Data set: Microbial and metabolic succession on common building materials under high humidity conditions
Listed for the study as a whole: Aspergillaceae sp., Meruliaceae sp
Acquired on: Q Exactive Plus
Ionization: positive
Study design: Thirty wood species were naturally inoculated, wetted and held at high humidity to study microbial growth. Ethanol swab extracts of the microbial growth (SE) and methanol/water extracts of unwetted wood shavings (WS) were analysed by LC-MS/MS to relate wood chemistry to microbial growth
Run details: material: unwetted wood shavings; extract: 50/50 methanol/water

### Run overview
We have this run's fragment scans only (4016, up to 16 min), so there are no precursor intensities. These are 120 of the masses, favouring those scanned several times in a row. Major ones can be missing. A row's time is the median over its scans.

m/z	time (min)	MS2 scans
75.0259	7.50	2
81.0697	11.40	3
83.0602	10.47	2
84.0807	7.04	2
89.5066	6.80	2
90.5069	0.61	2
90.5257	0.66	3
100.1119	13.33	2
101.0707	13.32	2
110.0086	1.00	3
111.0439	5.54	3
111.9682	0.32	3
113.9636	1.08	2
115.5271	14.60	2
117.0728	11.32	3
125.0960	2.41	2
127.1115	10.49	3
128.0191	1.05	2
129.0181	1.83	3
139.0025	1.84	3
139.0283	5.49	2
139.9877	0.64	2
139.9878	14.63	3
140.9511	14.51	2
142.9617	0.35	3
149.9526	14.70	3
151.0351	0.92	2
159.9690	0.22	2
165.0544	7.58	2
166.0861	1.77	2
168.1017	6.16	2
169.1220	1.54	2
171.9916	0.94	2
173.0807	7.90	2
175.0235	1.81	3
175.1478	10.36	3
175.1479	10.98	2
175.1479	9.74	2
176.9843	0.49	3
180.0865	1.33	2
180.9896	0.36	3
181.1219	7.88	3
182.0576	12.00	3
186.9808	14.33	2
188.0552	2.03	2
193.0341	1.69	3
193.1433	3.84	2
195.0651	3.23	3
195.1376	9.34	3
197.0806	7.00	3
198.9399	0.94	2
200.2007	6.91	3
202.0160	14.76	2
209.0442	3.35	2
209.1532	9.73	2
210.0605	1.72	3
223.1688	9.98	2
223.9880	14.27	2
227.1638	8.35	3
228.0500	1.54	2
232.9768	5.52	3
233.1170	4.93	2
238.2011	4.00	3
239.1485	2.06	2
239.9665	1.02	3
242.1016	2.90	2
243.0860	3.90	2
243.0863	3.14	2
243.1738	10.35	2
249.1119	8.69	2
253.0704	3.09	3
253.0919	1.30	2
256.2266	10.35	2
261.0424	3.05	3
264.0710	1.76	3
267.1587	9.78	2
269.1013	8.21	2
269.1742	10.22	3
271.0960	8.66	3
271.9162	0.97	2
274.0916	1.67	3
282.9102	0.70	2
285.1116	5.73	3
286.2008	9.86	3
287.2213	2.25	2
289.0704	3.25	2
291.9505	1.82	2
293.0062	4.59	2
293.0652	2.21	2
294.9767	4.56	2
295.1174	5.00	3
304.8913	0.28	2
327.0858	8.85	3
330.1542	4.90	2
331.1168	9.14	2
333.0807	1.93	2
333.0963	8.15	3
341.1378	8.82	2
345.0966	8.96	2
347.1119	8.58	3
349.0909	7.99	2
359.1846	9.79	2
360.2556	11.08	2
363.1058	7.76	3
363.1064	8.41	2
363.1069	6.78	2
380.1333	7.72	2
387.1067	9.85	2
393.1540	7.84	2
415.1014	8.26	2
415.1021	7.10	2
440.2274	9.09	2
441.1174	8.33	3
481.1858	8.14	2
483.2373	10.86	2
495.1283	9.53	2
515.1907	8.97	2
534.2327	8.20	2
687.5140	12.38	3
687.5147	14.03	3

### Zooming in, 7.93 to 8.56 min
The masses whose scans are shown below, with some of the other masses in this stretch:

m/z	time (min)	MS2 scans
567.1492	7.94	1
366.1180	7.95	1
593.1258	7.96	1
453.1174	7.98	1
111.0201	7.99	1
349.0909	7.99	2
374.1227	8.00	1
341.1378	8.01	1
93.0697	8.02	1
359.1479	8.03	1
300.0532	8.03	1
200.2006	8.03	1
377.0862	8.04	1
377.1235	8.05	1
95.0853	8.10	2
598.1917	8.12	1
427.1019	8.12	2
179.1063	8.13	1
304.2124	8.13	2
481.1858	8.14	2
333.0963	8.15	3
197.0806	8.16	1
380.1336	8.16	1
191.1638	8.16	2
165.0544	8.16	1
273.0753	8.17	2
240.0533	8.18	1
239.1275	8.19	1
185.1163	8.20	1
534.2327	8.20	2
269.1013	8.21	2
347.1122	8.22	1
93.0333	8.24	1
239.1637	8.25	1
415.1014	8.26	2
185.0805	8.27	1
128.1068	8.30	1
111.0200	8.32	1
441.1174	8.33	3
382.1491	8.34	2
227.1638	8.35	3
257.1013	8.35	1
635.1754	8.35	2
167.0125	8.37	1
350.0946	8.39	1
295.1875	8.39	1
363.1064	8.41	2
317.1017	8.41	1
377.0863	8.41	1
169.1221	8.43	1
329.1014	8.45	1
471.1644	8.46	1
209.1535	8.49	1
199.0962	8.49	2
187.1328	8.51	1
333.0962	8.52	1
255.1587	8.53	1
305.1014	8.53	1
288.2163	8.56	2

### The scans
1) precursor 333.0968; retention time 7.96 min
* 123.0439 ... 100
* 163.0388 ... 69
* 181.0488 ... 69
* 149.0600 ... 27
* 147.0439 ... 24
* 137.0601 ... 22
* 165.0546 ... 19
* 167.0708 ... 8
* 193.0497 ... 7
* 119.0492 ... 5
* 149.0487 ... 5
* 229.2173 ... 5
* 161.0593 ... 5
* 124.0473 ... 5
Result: Ion C17H17O7+, likely [M+H]+ of C17H16O7; structure open.
Peak formulas, by exact mass: 193.0497 C10H9O4+ | 181.0488 C9H9O4+ | 167.0708 C9H11O3+ | 165.0546 C9H9O3+ | 163.0388 C9H7O3+ | 161.0593 C10H9O2+ | 149.0600 C9H9O2+ | 147.0439 C9H7O2+ | 137.0601 C8H9O2+ | 123.0439 C7H7O2+ | 119.0492 C8H7O+

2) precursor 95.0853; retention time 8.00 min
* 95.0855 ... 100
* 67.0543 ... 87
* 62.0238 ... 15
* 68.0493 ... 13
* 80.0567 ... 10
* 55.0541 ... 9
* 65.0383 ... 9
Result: Composition C7H11+; not identified further. Possibly formed in the source.
Peak formulas, by exact mass: 95.0855 C7H11+ precursor | 67.0543 C5H7+ | 65.0383 C5H5+ | 55.0541 C4H7+

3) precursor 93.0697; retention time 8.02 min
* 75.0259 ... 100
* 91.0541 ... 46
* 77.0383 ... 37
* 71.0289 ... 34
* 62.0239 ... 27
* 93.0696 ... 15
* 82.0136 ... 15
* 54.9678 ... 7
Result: Composition C7H9+; not identified further. Possibly formed in the source. Some main peaks are unassigned, so the spectrum may be mixed.

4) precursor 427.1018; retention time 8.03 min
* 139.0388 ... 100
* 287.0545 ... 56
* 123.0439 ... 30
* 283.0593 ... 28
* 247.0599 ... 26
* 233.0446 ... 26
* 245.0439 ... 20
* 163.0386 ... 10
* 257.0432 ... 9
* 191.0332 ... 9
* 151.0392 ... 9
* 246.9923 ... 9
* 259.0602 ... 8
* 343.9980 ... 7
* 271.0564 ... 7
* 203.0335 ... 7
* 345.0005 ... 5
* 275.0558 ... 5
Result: Ion C22H19O9+, likely [M+H]+ of C22H18O9; structure open.
Peak formulas, by exact mass: 287.0545 C15H11O6+ | 283.0593 C16H11O5+ | 259.0602 C14H11O5+ | 257.0432 C14H9O5+ | 247.0599 C13H11O5+ | 245.0439 C13H9O5+ | 233.0446 C12H9O5+ | 203.0335 C11H7O4+ | 191.0332 C10H7O4+ | 163.0386 C9H7O3+ | 151.0392 C8H7O3+ | 139.0388 C7H7O3+ | 123.0439 C7H7O2+

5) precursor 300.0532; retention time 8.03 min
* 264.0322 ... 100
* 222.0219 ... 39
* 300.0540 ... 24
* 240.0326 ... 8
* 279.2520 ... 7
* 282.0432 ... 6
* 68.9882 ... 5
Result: Tentative composition C12H14NO6S+.
Peak formulas, by exact mass: 300.0540 C12H14NO6S+ precursor | 282.0432 C12H12NO5S+ | 264.0322 C12H10NO4S+ | 240.0326 C10H10NO4S+ | 222.0219 C10H8NO3S+

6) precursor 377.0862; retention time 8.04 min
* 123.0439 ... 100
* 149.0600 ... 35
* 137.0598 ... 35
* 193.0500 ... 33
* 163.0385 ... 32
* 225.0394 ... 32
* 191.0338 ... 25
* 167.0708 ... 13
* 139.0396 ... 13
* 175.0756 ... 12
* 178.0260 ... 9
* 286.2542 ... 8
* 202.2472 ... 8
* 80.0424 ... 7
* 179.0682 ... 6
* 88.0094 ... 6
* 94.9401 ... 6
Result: Tentative composition C18H17O9+.
Peak formulas, by exact mass: 225.0394 C10H9O6+ | 193.0500 C10H9O4+ | 191.0338 C10H7O4+ | 175.0756 C11H11O2+ | 167.0708 C9H11O3+ | 163.0385 C9H7O3+ | 149.0600 C9H9O2+ | 139.0396 C7H7O3+ | 137.0598 C8H9O2+ | 123.0439 C7H7O2+

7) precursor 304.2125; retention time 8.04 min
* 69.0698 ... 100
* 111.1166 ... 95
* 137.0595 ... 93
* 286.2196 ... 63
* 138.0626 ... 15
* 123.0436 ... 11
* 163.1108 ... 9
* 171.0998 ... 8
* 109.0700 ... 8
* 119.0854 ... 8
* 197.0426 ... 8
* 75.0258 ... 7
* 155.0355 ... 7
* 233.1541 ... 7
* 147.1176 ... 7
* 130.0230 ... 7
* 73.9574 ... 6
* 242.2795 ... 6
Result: Low-mass fragments fit 111.1166 C8H15+, 69.0698 C5H9+. Tentative formulas, best first: C15H30NO5+ 0.36. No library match.

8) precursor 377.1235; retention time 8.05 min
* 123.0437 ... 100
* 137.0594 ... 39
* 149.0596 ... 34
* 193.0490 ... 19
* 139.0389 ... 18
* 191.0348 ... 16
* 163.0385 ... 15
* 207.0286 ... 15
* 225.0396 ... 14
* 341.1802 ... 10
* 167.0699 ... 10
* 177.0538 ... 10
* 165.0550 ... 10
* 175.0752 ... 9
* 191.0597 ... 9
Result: Ion C19H21O8+, likely [M+H]+ of C19H20O8; structure open. This scan alone may not settle the call.
Peak formulas, by exact mass: 225.0396 C10H9O6+ | 207.0286 C10H7O5+ | 193.0490 C10H9O4+ | 177.0538 C10H9O3+ | 175.0752 C11H11O2+ | 167.0699 C9H11O3+ | 165.0550 C9H9O3+ | 163.0385 C9H7O3+ | 149.0596 C9H9O2+ | 139.0389 C7H7O3+ | 137.0594 C8H9O2+ | 123.0437 C7H7O2+

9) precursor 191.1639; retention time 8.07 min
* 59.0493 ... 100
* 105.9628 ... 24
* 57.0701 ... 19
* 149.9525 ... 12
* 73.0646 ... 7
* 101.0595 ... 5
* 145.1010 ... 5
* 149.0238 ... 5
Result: Ion C10H23O3+, likely [M+H]+ of C10H22O3; structure open.
Peak formulas, by exact mass: 101.0595 C5H9O2+ | 73.0646 C4H9O+ | 59.0493 C3H7O+ | 57.0701 C4H9+
Candidates for C10H22O3 [M+H]+, with the chance of each: 1-(1-butoxypropan-2-yloxy)propan-2-ol, CCCCOCC(C)OCC(C)O 20% | 2-(2-butoxypropoxy)propan-1-ol, CCCCOC(C)COC(C)CO 4% | none of these 76%

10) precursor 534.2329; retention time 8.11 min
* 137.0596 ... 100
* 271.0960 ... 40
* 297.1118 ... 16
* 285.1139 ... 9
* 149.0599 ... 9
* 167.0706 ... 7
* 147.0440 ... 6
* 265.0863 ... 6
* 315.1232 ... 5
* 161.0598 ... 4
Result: Ion C27H36NO10+, likely [M+NH4]+ of C27H32O10; structure open.
Peak formulas, by exact mass: 315.1232 C18H19O5+ | 297.1118 C18H17O4+ | 271.0960 C16H15O4+ | 265.0863 C17H13O3+ | 167.0706 C9H11O3+ | 161.0598 C10H9O2+ | 149.0599 C9H9O2+ | 147.0440 C9H7O2+ | 137.0596 C8H9O2+
Candidates for C27H32O10 [M+NH4]+, with the chance of each: COc1cc(C(O)C(CO)Oc2ccc(C(O)C(CO)c3ccc(O)c(OC)c3)cc2OC)ccc1O 44% | COc1cc(C(O)C(CO)Oc2ccc(C(O)C(CO)Oc3ccccc3OC)cc2OC)ccc1O 6% | none of these 50%

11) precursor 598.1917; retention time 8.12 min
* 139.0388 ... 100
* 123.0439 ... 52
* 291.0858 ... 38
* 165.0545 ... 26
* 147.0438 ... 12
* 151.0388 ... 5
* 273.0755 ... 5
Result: Ion C30H32NO12+, likely [M+NH4]+ of C30H28O12; structure open.
Peak formulas, by exact mass: 291.0858 C15H15O6+ | 273.0755 C15H13O5+ | 165.0545 C9H9O3+ | 151.0388 C8H7O3+ | 147.0438 C9H7O2+ | 139.0388 C7H7O3+ | 123.0439 C7H7O2+
Candidates for C30H28O12 [M+NH4]+, with the chance of each: Gambiriin A1, Oc1cc(O)c(CC(O)C(c2ccc(O)c(O)c2)c2c(O)cc(O)c3c2OC(c2ccc(O)c(O)c2)C(O)C3)c(O)c1 31% | Gambiriin A3, Oc1cc(O)c(CC(O)C(c2ccc(O)c(O)c2)c2c(O)cc3c(c2O)CC(O)C(c2ccc(O)c(O)c2)O3)c(O)c1 6% | none of these 63%

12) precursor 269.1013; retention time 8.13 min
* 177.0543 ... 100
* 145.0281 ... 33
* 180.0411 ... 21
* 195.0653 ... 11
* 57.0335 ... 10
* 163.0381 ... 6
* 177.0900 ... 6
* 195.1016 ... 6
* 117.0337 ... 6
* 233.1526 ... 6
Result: Ion C13H17O6+, likely [M+H]+ of C13H16O6; structure open.
Peak formulas, by exact mass: 195.1016 C11H15O3+ | 195.0653 C10H11O4+ | 180.0411 C9H8O4+• | 177.0900 C11H13O2+ | 177.0543 C10H9O3+ | 163.0381 C9H7O3+ | 145.0281 C9H5O2+ | 117.0337 C8H5O+ | 57.0335 C3H5O+
Candidates for C13H16O6 [M+H]+, with the chance of each: COc1cc(C=CC(=O)O)ccc1OCC(O)CO 14% | none of these 86%

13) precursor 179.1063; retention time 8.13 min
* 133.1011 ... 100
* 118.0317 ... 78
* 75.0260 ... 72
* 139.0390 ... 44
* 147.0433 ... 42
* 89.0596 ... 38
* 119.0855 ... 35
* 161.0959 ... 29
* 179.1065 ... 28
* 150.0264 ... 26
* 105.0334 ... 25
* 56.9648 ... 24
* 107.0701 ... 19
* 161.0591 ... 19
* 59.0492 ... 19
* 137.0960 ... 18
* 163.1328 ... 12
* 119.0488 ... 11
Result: Ion C11H15O2+, likely [M+H]+ of C11H14O2; structure open.

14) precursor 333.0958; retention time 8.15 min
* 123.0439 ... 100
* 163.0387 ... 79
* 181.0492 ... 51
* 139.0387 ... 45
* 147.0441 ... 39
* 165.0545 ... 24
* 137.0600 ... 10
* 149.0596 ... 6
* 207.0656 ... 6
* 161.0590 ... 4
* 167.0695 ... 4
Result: Ion C17H17O7+, likely [M+H]+ of C17H16O7; structure open. Likely class: Flavonoids.
Peak formulas, by exact mass: 207.0656 C11H11O4+ | 181.0492 C9H9O4+ | 167.0695 C9H11O3+ | 165.0545 C9H9O3+ | 163.0387 C9H7O3+ | 161.0590 C10H9O2+ | 149.0596 C9H9O2+ | 147.0441 C9H7O2+ | 139.0387 C7H7O3+ | 137.0600 C8H9O2+ | 123.0439 C7H7O2+

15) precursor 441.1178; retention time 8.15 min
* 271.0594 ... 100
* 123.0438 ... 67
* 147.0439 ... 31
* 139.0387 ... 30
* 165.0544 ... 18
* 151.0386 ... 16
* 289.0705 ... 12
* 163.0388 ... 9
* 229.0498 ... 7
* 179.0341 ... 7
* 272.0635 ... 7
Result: Ion C23H21O9+, likely [M+H]+ of C23H20O9; structure open.
Peak formulas, by exact mass: 289.0705 C15H13O6+ | 271.0594 C15H11O5+ | 229.0498 C13H9O4+ | 179.0341 C9H7O4+ | 165.0544 C9H9O3+ | 163.0388 C9H7O3+ | 151.0386 C8H7O3+ | 147.0439 C9H7O2+ | 139.0387 C7H7O3+ | 123.0438 C7H7O2+

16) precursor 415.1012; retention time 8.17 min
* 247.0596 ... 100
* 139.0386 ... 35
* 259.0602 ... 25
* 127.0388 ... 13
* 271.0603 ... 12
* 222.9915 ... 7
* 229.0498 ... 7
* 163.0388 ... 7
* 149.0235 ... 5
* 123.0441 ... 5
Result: Ion C21H19O9+, likely [M+H]+ of C21H18O9; structure open.
Peak formulas, by exact mass: 271.0603 C15H11O5+ | 259.0602 C14H11O5+ | 247.0596 C13H11O5+ | 229.0498 C13H9O4+ | 163.0388 C9H7O3+ | 149.0235 C8H5O3+ | 139.0386 C7H7O3+ | 127.0388 C6H7O3+ | 123.0441 C7H7O2+

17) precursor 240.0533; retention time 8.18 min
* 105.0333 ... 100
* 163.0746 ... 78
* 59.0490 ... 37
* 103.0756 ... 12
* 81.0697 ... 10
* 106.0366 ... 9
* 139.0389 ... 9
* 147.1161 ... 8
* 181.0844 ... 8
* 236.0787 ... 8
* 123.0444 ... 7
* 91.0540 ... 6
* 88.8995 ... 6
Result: Tentative formulas, best first: C10H11ClN3O2+ 0.62. The first would be C10H10ClN3O2 as [M+H]+. Assuming C10H11ClN3O2+: peaks explained: 123.0444 C7H7O2+, 105.0333 C7H5O+, 91.0540 C7H7+, 81.0697 C6H9+, 59.0490 C3H7O+. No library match.

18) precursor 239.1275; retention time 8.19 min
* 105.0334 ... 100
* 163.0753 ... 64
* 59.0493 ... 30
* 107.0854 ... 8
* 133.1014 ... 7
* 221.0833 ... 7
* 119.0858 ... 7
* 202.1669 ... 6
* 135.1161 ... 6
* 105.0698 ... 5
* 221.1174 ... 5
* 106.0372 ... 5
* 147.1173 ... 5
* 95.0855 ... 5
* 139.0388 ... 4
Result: Ion C13H19O4+, likely [M+H]+ of C13H18O4; structure open.
Peak formulas, by exact mass: 221.1174 C13H17O3+ | 163.0753 C10H11O2+ | 147.1173 C11H15+ | 139.0388 C7H7O3+ | 135.1161 C10H15+ | 133.1014 C10H13+ | 119.0858 C9H11+ | 107.0854 C8H11+ | 105.0698 C8H9+ | 105.0334 C7H5O+ | 95.0855 C7H11+ | 59.0493 C3H7O+
Candidates for C13H18O4 [M+H]+, with the chance of each: 2-[2-(2-methoxyethoxy)ethoxy]-1-phenylethanone, COCCOCCOCC(=O)c1ccccc1 14% | 1-(2-hydroxypropoxy)propan-2-yl benzoate, CC(O)COCC(C)OC(=O)c1ccccc1 9% | none of these 77%

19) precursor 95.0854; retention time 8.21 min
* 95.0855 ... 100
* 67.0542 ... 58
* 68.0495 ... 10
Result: Composition C7H11+; not identified further. Possibly formed in the source.
Peak formulas, by exact mass: 95.0855 C7H11+ precursor | 67.0542 C5H7+

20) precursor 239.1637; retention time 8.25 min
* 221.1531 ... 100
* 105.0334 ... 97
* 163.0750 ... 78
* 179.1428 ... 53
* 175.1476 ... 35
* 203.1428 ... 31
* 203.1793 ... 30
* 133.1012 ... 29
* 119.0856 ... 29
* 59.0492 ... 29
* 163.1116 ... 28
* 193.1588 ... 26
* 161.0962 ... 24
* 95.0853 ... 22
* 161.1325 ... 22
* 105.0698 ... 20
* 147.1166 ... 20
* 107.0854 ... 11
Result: Composition C14H23O3+; not identified further.
Peak formulas, by exact mass: 221.1531 C14H21O2+ | 203.1428 C14H19O+ | 193.1588 C13H21O+ | 179.1428 C12H19O+ | 175.1476 C13H19+ | 163.1116 C11H15O+ | 161.1325 C12H17+ | 161.0962 C11H13O+ | 147.1166 C11H15+ | 133.1012 C10H13+ | 119.0856 C9H11+ | 107.0854 C8H11+ | 105.0698 C8H9+ | 105.0334 C7H5O+ | 95.0853 C7H11+ | 59.0492 C3H7O+

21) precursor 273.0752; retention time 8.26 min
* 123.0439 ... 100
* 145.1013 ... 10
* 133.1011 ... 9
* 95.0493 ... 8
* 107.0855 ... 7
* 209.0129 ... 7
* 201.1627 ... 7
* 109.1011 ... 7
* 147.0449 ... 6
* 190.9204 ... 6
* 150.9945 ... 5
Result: Composition C15H13O5+; not identified further.
Peak formulas, by exact mass: 123.0439 C7H7O2+ | 95.0493 C6H7O+

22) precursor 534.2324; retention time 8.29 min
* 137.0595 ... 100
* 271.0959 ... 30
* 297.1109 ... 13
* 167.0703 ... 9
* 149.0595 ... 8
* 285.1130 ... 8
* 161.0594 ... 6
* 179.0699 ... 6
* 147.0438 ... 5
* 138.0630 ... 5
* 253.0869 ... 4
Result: Ion C27H36NO10+, likely [M+NH4]+ of C27H32O10; structure open.
Peak formulas, by exact mass: 297.1109 C18H17O4+ | 271.0959 C16H15O4+ | 179.0699 C10H11O3+ | 167.0703 C9H11O3+ | 161.0594 C10H9O2+ | 149.0595 C9H9O2+ | 147.0438 C9H7O2+ | 137.0595 C8H9O2+
Candidates for C27H32O10 [M+NH4]+, with the chance of each: COc1cc(C(O)C(CO)Oc2ccc(C(O)C(CO)c3ccc(O)c(OC)c3)cc2OC)ccc1O 44% | COc1cc(C(O)C(CO)Oc2ccc(C(O)C(CO)Oc3ccccc3OC)cc2OC)ccc1O 6% | none of these 50%

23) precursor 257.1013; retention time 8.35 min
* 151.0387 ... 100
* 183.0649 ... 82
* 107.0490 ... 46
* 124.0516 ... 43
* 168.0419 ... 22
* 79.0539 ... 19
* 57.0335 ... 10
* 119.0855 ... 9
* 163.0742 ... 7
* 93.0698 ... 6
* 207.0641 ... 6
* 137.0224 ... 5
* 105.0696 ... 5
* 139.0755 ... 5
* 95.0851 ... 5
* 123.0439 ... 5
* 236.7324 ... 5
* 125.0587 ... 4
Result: Ion C12H17O6+, likely [M+H]+ of C12H16O6; structure open. Likely class: Benzene and substituted derivatives.
Peak formulas, by exact mass: 207.0641 C11H11O4+ | 183.0649 C9H11O4+ | 168.0419 C8H8O4+• | 163.0742 C10H11O2+ | 151.0387 C8H7O3+ | 139.0755 C8H11O2+ | 137.0224 C7H5O3+ | 125.0587 C7H9O2+ | 124.0516 C7H8O2+• | 123.0439 C7H7O2+ | 119.0855 C9H11+ | 107.0490 C7H7O+ | 105.0696 C8H9+ | 95.0851 C7H11+ | 93.0698 C7H9+ | 79.0539 C6H7+ | 57.0335 C3H5O+
Candidates for C12H16O6 [M+H]+, with the chance of each: methyl 4-(2,3-dihydroxypropoxy)-3-methoxybenzoate, COC(=O)c1ccc(OCC(O)CO)c(OC)c1 13% | methyl 4-(1,3-dihydroxypropan-2-yloxy)-3-methoxybenzoate, COC(=O)c1ccc(OC(CO)CO)c(OC)c1 8% | none of these 79%

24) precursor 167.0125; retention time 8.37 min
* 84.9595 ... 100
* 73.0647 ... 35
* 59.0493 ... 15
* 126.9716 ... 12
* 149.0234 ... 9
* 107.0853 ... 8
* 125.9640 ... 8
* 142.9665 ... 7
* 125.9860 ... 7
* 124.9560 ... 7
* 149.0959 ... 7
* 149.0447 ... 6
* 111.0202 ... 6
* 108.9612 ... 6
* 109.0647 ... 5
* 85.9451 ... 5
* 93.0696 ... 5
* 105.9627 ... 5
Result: Low-mass fragments fit 59.0493 C3H7O+. Formula: undetermined. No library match.

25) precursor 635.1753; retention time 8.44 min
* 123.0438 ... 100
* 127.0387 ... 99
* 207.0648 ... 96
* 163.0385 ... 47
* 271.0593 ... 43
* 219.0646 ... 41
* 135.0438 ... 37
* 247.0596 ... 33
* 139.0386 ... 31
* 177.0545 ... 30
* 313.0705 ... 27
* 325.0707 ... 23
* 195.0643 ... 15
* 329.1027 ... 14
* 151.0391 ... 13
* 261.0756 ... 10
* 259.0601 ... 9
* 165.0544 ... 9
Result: Ion C33H31O13+, likely [M+H]+ of C33H30O13; structure open.
Peak formulas, by exact mass: 329.1027 C18H17O6+ | 325.0707 C18H13O6+ | 313.0705 C17H13O6+ | 271.0593 C15H11O5+ | 261.0756 C14H13O5+ | 259.0601 C14H11O5+ | 247.0596 C13H11O5+ | 219.0646 C12H11O4+ | 207.0648 C11H11O4+ | 195.0643 C10H11O4+ | 177.0545 C10H9O3+ | 165.0544 C9H9O3+ | 163.0385 C9H7O3+ | 151.0391 C8H7O3+ | 139.0386 C7H7O3+ | 135.0438 C8H7O2+ | 127.0387 C6H7O3+ | 123.0438 C7H7O2+

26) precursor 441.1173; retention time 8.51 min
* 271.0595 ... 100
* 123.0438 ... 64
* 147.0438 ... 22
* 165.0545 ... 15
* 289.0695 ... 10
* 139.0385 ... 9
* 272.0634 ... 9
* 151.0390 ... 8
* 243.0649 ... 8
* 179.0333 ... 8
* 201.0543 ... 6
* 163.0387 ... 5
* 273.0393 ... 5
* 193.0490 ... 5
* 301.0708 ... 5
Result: Ion C23H21O9+, likely [M+H]+ of C23H20O9; structure open.
Peak formulas, by exact mass: 301.0708 C16H13O6+ | 289.0695 C15H13O6+ | 273.0393 C14H9O6+ | 271.0595 C15H11O5+ | 243.0649 C14H11O4+ | 201.0543 C12H9O3+ | 193.0490 C10H9O4+ | 179.0333 C9H7O4+ | 165.0545 C9H9O3+ | 163.0387 C9H7O3+ | 151.0390 C8H7O3+ | 147.0438 C9H7O2+ | 139.0385 C7H7O3+ | 123.0438 C7H7O2+

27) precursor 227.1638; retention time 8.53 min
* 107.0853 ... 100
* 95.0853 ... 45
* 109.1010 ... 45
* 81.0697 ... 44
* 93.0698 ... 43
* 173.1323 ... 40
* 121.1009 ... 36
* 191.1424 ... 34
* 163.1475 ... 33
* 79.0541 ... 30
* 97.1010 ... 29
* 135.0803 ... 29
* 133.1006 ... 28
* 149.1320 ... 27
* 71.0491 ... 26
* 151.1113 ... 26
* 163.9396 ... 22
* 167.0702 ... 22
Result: Ion C13H23O3+, likely [M+H]+ of C13H22O3; structure open.
Peak formulas, by exact mass: 191.1424 C13H19O+ | 173.1323 C13H17+ | 163.1475 C12H19+ | 151.1113 C10H15O+ | 149.1320 C11H17+ | 133.1006 C10H13+ | 121.1009 C9H13+ | 109.1010 C8H13+ | 107.0853 C8H11+ | 97.1010 C7H13+ | 95.0853 C7H11+ | 93.0698 C7H9+ | 81.0697 C6H9+ | 79.0541 C6H7+ | 71.0491 C4H7O+

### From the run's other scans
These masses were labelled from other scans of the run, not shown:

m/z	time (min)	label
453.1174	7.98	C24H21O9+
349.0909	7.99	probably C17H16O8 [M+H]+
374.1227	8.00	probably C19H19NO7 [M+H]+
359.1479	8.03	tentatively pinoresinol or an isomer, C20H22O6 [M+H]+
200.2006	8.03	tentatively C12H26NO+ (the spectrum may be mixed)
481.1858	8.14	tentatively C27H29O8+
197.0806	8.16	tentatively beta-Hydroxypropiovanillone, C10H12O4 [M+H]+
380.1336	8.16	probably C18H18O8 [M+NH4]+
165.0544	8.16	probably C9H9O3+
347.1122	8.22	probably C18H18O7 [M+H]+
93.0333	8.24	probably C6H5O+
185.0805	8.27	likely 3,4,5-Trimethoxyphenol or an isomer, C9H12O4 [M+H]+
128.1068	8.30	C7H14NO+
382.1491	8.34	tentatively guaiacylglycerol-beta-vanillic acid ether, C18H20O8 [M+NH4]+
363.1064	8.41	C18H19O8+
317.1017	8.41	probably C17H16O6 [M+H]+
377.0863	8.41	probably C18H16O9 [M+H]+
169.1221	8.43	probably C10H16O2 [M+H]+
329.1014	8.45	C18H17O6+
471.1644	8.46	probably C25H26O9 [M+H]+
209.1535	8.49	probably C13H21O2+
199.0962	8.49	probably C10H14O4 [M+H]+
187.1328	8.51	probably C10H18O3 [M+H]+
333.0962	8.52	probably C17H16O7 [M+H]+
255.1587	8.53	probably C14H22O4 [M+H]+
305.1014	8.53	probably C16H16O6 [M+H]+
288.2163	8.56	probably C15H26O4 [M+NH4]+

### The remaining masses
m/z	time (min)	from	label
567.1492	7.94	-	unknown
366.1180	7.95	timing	probably [M+NH4]+ of the molecule that gives 349.0909 (C17H16O8)
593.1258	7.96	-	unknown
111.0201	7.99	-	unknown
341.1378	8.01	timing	probably [M+H-H2O]+ of the molecule that gives 359.1479 (tentatively pinoresinol or an isomer)
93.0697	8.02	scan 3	probably C7H9+ (the spectrum may be mixed)
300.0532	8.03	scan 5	tentatively C12H14NO6S+
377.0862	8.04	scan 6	tentatively C18H17O9+
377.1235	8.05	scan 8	probably C19H20O8 [M+H]+
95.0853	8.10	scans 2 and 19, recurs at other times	C7H11+ (perhaps background, or a peak's tail)
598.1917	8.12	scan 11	probably C30H28O12 [M+NH4]+
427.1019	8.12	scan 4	probably C22H18O9 [M+H]+
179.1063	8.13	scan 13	probably C11H14O2 [M+H]+
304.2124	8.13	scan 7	unknown
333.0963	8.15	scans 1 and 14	probably C17H16O7 [M+H]+
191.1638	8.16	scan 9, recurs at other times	probably C10H22O3 [M+H]+ (perhaps background, or a peak's tail)
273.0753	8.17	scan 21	C15H13O5+
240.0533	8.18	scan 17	unknown
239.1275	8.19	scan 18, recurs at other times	probably C13H18O4 [M+H]+ (perhaps background, or a peak's tail)
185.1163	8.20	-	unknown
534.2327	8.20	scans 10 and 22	probably C27H32O10 [M+NH4]+
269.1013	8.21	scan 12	probably C13H16O6 [M+H]+
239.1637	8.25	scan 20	C14H23O3+
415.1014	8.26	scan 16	probably C21H18O9 [M+H]+
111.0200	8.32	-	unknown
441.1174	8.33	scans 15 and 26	probably C23H20O9 [M+H]+
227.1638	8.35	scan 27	probably C13H22O3 [M+H]+
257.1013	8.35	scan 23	probably C12H16O6 [M+H]+
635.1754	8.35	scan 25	probably C33H30O13 [M+H]+
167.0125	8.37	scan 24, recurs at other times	unknown (perhaps background, or a peak's tail)
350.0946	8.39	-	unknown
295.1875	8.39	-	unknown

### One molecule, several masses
- At 7.99 min, 2 masses probably come from one molecule, C17H16O8: 349.0909 [M+H]+ and 366.1180 [M+NH4]+.
- At 8.03 min, 2 masses probably come from one molecule, tentatively pinoresinol or an isomer (C20H22O6): 359.1479 [M+H]+ and 341.1378 [M+H-H2O]+.